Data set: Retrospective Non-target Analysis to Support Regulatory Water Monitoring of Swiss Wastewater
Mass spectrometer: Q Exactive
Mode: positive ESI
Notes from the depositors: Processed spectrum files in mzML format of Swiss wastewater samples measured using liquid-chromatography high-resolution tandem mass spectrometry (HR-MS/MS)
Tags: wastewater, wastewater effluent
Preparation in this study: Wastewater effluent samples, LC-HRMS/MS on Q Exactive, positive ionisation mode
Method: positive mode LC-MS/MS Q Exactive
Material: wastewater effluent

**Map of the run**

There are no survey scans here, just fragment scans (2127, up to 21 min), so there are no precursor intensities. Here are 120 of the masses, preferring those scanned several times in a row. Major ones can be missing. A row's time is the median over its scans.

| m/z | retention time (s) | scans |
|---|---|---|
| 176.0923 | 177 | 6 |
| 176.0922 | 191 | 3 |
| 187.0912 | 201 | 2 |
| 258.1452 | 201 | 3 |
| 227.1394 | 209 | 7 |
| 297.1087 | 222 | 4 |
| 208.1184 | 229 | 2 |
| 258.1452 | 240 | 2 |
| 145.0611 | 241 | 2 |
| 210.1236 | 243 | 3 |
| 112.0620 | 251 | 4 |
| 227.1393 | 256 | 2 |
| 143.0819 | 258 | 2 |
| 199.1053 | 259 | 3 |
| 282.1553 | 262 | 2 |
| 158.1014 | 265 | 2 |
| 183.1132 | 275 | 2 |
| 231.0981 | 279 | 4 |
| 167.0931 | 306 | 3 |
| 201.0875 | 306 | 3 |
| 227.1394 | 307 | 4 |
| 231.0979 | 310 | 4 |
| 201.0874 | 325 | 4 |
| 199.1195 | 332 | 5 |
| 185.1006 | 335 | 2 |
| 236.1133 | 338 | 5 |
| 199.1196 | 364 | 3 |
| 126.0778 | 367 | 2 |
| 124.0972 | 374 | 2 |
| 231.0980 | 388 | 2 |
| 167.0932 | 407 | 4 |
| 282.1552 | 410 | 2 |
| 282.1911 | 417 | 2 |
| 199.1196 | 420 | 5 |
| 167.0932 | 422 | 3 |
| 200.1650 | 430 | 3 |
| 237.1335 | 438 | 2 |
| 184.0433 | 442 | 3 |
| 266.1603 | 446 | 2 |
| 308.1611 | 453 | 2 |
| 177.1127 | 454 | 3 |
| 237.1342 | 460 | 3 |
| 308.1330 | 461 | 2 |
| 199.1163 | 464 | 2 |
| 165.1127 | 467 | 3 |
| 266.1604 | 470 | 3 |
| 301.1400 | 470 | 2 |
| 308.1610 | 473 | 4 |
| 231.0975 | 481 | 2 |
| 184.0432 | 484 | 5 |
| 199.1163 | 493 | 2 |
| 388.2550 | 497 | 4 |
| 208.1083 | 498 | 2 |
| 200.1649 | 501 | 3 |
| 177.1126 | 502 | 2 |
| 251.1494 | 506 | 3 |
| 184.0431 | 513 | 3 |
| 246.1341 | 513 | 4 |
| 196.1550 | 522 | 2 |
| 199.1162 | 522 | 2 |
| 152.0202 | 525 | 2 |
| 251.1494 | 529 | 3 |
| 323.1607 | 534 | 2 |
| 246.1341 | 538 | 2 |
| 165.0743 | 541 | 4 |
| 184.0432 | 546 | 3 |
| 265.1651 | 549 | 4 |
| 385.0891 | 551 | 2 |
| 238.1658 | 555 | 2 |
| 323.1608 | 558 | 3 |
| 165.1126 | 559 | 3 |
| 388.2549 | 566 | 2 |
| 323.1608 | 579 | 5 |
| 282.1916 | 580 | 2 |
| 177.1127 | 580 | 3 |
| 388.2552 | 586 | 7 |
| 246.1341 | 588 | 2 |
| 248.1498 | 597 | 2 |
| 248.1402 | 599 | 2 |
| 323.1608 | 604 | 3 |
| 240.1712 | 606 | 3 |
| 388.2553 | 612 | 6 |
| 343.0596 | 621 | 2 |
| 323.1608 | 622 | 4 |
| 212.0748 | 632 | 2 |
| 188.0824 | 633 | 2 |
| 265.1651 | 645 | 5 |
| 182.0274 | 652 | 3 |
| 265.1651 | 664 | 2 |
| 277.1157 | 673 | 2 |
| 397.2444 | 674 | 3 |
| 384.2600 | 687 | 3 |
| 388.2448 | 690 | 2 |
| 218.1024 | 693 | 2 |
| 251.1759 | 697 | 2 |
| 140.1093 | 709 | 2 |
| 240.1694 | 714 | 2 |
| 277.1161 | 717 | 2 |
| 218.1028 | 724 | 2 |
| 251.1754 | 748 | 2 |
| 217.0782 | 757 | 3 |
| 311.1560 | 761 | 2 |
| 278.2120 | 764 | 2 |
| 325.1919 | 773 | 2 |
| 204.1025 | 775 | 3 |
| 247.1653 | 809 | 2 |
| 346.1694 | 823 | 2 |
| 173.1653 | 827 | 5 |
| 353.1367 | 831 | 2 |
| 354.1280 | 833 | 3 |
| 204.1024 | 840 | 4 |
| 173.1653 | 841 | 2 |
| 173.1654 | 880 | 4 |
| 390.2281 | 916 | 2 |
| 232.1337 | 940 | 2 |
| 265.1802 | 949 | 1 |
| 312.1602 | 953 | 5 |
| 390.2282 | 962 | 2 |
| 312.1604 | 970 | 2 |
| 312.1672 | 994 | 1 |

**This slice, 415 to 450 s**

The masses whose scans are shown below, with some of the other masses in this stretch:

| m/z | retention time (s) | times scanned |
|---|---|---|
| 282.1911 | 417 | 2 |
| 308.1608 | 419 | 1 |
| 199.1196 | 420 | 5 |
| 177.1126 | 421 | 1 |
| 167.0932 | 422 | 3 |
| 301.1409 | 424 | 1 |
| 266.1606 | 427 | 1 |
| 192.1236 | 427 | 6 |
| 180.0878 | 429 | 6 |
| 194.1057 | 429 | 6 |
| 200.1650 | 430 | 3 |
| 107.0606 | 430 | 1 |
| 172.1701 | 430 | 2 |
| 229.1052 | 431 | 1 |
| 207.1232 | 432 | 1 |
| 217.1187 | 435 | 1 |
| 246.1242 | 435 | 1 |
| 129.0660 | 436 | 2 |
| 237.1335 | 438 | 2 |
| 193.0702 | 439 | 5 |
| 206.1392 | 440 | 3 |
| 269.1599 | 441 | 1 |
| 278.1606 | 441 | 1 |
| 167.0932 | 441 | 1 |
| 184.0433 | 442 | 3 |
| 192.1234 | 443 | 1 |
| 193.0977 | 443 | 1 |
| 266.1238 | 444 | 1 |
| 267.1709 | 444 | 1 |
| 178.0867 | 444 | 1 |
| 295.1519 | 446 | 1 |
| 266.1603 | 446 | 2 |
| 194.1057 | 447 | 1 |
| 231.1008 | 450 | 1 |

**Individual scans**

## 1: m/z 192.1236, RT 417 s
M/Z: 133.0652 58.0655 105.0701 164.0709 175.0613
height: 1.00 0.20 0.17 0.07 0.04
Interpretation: Best ion formula, uncertain: C8H18NO4+. This spectrum alone may not be enough to confirm it.

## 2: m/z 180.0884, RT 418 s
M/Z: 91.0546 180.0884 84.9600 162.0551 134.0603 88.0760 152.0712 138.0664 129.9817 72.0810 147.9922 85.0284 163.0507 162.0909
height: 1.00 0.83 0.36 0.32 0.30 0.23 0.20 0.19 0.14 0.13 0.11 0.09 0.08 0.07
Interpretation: Best ion formula, uncertain: C7H10N5O+. This spectrum alone may not be enough to confirm it.

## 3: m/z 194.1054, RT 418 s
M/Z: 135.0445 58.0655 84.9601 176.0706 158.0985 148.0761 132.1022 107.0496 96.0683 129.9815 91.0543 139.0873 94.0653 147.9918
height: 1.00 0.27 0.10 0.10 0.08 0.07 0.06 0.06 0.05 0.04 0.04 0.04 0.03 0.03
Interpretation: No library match. Formula: undetermined. Low-mass fragments fit 58.0655 C3H8N+.

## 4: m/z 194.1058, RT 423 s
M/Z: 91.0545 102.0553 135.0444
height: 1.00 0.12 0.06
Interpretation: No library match. Formula: undetermined.

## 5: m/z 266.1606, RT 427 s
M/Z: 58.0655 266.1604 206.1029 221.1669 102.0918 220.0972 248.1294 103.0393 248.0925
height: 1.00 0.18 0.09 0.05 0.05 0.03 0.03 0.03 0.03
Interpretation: Best ion formula, uncertain: C11H24NO6+. Estimated probability 0.58.
Assigned peaks: m/z 58.0655 C3H8N+; m/z 102.0918 C5H12NO+; m/z 206.1029 C8H16NO5+; m/z 266.1604 precursor

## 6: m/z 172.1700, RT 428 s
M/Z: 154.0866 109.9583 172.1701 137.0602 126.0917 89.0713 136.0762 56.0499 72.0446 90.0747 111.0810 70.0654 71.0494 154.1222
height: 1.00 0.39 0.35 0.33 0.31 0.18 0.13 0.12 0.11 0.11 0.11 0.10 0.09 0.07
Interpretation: C10H22NO+; most likely C10H21NO as [M+H]+. No structure assigned. Some main peaks are unassigned, so the spectrum may be mixed.

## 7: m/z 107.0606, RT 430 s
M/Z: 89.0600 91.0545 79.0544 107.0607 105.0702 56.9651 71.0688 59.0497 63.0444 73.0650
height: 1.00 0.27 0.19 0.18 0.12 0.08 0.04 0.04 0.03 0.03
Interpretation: Best ion formula, uncertain: C6H7N2+. This spectrum alone may not be enough to confirm it. Some main peaks are unassigned, so the spectrum may be mixed.

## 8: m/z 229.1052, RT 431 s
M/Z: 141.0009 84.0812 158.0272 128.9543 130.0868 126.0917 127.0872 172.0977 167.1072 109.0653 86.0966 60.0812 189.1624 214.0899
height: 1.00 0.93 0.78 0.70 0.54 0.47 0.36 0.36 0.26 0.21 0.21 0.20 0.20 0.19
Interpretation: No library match. Formula: undetermined. Low-mass fragments fit 172.0977 C8H14NO3+, 127.0872 C6H11N2O+, 126.0917 C7H12NO+, 86.0966 C5H12N+, 84.0812 C5H10N+, 60.0812 C3H10N+. Commonly read as 86.0966 (leucine or isoleucine immonium), 84.0812 (lysine or pipecolate immonium), though other structures fit.

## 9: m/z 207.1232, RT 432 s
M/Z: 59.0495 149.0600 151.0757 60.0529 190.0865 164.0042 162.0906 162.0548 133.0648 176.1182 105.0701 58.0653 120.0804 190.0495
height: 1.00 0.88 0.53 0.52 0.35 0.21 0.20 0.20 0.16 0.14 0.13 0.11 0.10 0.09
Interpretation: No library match. Formula: undetermined. Low-mass fragments fit 59.0495 C3H7O+, 58.0653 C3H8N+.

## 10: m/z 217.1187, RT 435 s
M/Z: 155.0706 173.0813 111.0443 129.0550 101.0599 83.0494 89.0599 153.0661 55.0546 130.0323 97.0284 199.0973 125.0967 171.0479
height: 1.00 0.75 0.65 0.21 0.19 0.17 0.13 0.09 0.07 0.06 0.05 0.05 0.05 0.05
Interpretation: Best ion formula, uncertain: C9H17N2O4+. Another ion of the same compound would help confirm this. Estimated probability 0.77.
Assigned peaks: m/z 55.0546 C4H7+; m/z 83.0494 C5H7O+; m/z 89.0599 C4H9O2+; m/z 97.0284 C5H5O2+; m/z 101.0599 C5H9O2+; m/z 111.0443 C6H7O2+; m/z 125.0967 C8H13O+; m/z 129.0550 C6H9O3+; m/z 153.0661 C7H9N2O2+; m/z 155.0706 C8H11O3+; m/z 173.0813 C8H13O4+

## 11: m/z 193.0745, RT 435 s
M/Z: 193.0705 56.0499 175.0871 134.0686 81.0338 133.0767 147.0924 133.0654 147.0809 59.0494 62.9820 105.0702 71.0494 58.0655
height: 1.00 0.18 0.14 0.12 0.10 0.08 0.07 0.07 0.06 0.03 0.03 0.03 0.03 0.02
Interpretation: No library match. Formula: undetermined. Low-mass fragments fit 71.0494 C4H7O+, 59.0494 C3H7O+, 58.0655 C3H8N+, 56.0499 C3H6N+.

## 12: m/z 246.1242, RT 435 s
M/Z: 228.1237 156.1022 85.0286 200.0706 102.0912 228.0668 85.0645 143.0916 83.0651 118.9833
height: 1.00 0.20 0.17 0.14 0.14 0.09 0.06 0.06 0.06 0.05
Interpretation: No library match. Formula: undetermined. Low-mass fragments fit 156.1022 C8H14NO2+, 102.0912 C5H12NO+, 85.0286 C4H5O2+.

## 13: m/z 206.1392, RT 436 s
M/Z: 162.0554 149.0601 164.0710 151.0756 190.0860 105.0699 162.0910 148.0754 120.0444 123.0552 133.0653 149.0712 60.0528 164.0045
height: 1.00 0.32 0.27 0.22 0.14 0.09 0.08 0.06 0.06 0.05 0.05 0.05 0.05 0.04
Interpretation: Best ion formula, uncertain: C9H20NO4+. This spectrum alone may not be enough to confirm it. Some main peaks are unassigned, so the spectrum may be mixed.

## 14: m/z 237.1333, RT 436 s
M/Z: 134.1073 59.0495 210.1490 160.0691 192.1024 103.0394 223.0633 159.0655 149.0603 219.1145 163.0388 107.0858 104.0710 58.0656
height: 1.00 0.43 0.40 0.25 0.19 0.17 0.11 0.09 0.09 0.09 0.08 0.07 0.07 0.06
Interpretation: Best ion formula, uncertain: C10H21O6+. A better scan would help confirm this. Some main peaks are unassigned, so the spectrum may be mixed.

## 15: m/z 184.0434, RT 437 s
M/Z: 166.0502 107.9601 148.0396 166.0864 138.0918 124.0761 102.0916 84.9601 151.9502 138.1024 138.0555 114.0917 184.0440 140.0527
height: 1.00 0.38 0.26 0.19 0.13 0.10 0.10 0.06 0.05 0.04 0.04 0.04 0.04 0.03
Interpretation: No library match. Formula: undetermined. Low-mass fragments fit 124.0761 C7H10NO+.

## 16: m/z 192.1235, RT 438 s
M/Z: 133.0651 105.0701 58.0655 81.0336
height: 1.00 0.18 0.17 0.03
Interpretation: Best ion formula, uncertain: C8H18NO4+. This spectrum alone may not be enough to confirm it.

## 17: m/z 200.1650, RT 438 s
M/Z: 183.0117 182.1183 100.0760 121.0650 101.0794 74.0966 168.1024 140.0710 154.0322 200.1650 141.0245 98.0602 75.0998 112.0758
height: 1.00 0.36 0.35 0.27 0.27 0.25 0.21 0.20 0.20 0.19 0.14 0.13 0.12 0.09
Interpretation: Best ion formula, uncertain: C11H22NO2+. A better scan would help confirm this.

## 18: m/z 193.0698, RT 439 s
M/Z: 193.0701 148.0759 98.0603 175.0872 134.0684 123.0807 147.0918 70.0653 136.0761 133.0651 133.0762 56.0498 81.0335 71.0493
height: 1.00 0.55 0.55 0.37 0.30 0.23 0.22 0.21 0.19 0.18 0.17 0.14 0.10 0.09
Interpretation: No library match. Formula: undetermined. Low-mass fragments fit 123.0807 C8H11O+, 98.0603 C5H8NO+, 81.0335 C5H5O+, 71.0493 C4H7O+, 70.0653 C4H8N+, 56.0498 C3H6N+. Commonly read as 70.0653 (proline immonium), though other structures fit.

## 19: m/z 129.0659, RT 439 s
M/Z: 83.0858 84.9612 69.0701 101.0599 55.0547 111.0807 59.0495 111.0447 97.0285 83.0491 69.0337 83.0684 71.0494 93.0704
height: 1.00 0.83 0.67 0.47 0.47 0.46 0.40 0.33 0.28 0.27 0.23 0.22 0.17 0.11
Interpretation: Composition C5H9N2O2+; not identified further.

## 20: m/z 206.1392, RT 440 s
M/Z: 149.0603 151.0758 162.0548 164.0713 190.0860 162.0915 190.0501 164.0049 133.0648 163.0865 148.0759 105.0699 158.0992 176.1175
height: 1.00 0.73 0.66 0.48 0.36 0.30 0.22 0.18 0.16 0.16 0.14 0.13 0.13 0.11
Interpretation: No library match. Formula: undetermined.

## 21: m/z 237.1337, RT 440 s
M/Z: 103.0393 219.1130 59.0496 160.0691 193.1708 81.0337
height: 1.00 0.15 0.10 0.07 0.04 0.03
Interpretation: C10H21O6+; most likely C10H20O6 as [M+H]+. No structure assigned. Estimated probability 0.80.
Assigned peaks: m/z 59.0496 C3H7O+; m/z 103.0393 C4H7O3+

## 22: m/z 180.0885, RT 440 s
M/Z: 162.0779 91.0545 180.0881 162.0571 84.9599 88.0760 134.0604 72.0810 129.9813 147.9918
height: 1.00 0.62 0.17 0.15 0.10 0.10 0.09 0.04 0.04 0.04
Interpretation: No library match. Tentative formulas, best first: C7H10N5O+ 0.92. The first would be C7H9N5O as [M+H]+. Mass differences fit H2O to 162.0779. Low-mass fragments fit 162.0779 C7H8N5+, 88.0760 C4H10NO+.

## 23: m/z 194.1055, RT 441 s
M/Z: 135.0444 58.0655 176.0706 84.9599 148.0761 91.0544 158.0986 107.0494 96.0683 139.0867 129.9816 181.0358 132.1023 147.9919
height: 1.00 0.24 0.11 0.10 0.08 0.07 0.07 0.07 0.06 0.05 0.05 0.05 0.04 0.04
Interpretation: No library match. Formula: undetermined. Low-mass fragments fit 139.0867 C7H11N2O+, 58.0655 C3H8N+.

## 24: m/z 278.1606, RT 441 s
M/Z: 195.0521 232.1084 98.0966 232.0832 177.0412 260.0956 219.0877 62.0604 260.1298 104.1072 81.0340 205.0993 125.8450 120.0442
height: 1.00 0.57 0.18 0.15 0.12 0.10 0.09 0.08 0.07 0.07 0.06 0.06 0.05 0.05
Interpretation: Best ion formula, uncertain: C12H24NO6+. Another ion of the same compound would help confirm this. Some main peaks are unassigned, so the spectrum may be mixed.

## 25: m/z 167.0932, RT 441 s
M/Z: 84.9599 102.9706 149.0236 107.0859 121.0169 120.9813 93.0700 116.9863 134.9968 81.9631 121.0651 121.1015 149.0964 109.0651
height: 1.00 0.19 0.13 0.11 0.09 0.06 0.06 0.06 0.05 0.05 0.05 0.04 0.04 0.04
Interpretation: Best ion formula, uncertain: C7H11N4O+. This spectrum alone may not be enough to confirm it. Some main peaks are unassigned, so the spectrum may be mixed.

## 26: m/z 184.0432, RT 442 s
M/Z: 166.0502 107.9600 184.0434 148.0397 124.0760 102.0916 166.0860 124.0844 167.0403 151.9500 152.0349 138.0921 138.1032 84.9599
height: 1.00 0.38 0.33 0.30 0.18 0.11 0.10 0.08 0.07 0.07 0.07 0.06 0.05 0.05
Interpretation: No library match. Formula: undetermined. Low-mass fragments fit 124.0760 C7H10NO+.

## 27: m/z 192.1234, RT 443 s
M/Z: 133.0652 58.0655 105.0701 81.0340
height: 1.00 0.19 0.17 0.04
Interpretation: Best ion formula, uncertain: C8H18NO4+. This spectrum alone may not be enough to confirm it.

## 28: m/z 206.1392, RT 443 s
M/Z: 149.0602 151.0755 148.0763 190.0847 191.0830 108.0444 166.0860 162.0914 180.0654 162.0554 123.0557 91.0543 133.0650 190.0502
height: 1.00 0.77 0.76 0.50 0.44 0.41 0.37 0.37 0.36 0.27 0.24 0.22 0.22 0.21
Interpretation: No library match. Formula: undetermined.

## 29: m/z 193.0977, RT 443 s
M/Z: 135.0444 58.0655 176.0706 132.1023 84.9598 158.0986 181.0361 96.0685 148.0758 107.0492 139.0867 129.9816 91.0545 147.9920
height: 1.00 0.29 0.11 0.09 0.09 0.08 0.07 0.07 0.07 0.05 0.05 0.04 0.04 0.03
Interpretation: Composition C10H13N2O2+; not identified further. Estimated probability 0.95.
Assigned peaks: m/z 58.0655 C3H8N+; m/z 107.0492 C7H7O+; m/z 135.0444 C8H7O2+; m/z 139.0867 C7H11N2O+; m/z 148.0758 C9H10NO+; m/z 176.0706 C10H10NO2+

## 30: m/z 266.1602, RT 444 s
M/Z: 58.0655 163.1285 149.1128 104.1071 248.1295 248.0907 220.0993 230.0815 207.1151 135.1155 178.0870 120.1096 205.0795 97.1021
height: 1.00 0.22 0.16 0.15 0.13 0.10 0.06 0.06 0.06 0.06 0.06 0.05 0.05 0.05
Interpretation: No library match. Tentative formulas, best first: C11H24NO6+ 0.17. Mass differences fit C6H10O5 to 104.1071. Low-mass fragments fit 104.1071 C5H14NO+, 58.0655 C3H8N+. Commonly read as 104.1071 (choline), though other structures fit.

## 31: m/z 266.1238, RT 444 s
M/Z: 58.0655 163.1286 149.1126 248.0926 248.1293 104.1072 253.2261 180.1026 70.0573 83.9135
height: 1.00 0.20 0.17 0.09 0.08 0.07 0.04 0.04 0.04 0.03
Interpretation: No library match. Tentative formulas, best first: C10H20NO7+ 0.43. Low-mass fragments fit 104.1072 C5H14NO+, 58.0655 C3H8N+.

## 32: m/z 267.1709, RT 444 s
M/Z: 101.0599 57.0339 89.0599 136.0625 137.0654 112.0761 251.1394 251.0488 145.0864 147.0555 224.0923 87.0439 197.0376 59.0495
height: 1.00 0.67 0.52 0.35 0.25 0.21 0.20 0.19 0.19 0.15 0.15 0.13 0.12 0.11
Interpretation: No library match. Tentative formulas, best first: C14H23N2O3+ 0.30. Low-mass fragments fit 145.0864 C7H13O3+, 112.0761 C6H10NO+, 101.0599 C5H9O2+, 89.0599 C4H9O2+, 87.0439 C4H7O2+, 59.0495 C3H7O+, 57.0339 C3H5O+. Commonly read as 89.0599 (polyethylene glycol unit), though other structures fit.

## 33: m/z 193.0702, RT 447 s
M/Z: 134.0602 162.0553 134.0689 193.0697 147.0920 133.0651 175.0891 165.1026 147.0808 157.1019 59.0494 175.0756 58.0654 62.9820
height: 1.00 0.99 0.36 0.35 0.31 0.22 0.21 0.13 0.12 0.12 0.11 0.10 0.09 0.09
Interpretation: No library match. Formula: undetermined. Low-mass fragments fit 59.0494 C3H7O+, 58.0654 C3H8N+.

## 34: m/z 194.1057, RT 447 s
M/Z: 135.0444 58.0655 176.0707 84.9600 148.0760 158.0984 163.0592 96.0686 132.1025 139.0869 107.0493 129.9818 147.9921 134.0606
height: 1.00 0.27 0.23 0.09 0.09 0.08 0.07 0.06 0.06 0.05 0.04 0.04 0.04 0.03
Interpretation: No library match. Formula: undetermined. Low-mass fragments fit 58.0655 C3H8N+.

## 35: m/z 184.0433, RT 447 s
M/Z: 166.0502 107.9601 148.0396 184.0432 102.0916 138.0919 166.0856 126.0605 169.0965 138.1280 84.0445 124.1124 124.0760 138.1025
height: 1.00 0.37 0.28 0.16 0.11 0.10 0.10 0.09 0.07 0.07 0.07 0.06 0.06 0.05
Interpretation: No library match. Formula: undetermined. Low-mass fragments fit 124.0760 C7H10NO+, 84.0445 C4H6NO+.

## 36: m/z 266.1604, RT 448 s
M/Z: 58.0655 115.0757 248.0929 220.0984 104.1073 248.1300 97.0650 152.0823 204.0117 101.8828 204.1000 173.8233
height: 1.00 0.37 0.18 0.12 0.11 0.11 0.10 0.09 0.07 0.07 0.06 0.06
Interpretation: Best ion formula, uncertain: C11H24NO6+. This spectrum alone may not be enough to confirm it. Estimated probability 0.63.
Assigned peaks: m/z 97.0650 C6H9O+; m/z 115.0757 C6H11O2+

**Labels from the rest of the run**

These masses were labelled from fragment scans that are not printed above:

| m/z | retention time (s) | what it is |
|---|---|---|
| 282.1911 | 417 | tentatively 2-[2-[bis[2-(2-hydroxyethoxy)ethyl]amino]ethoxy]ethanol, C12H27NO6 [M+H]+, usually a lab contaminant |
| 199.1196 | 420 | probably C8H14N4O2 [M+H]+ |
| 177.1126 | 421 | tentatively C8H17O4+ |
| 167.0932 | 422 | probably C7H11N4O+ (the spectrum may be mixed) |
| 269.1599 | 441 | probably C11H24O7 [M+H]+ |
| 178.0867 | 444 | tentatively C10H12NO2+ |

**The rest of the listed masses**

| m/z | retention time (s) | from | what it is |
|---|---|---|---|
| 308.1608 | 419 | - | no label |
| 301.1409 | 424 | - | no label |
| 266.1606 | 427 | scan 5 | tentatively C11H24NO6+ |
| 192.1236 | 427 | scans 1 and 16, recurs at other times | tentatively C8H18NO4+ (perhaps background, or a peak's tail) |
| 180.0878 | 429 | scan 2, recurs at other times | tentatively C7H10N5O+ (perhaps background, or a peak's tail) |
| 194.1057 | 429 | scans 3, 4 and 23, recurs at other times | no label (perhaps background, or a peak's tail) |
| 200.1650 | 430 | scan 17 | tentatively C11H22NO2+ |
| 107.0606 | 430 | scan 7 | tentatively C6H7N2+ (the spectrum may be mixed) |
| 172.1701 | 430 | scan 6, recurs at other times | probably C10H21NO [M+H]+ (the spectrum may be mixed) (perhaps background, or a peak's tail) |
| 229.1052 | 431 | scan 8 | no label |
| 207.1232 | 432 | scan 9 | no label |
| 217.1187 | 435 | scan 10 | tentatively C9H17N2O4+ |
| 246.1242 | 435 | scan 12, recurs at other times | no label (perhaps background, or a peak's tail) |
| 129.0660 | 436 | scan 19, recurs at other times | probably C5H9N2O2+ (perhaps background, or a peak's tail) |
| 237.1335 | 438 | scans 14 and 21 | probably C10H20O6 [M+H]+ |
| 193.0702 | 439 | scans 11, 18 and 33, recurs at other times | no label (perhaps background, or a peak's tail) |
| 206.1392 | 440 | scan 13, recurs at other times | tentatively C9H20NO4+ (the spectrum may be mixed) (perhaps background, or a peak's tail) |
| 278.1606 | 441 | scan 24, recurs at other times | tentatively C12H24NO6+ (the spectrum may be mixed) (perhaps background, or a peak's tail) |
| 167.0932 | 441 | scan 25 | tentatively C7H11N4O+ (the spectrum may be mixed) |
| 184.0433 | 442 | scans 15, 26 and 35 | no label |
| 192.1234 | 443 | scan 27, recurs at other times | tentatively C8H18NO4+ (perhaps background, or a peak's tail) |
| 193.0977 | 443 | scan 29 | C10H13N2O2+ |
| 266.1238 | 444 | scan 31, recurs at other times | no label (perhaps background, or a peak's tail) |
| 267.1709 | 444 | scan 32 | no label |
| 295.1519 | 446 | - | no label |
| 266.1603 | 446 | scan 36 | tentatively C11H24NO6+ |
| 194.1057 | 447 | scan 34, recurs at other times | no label (perhaps background, or a peak's tail) |
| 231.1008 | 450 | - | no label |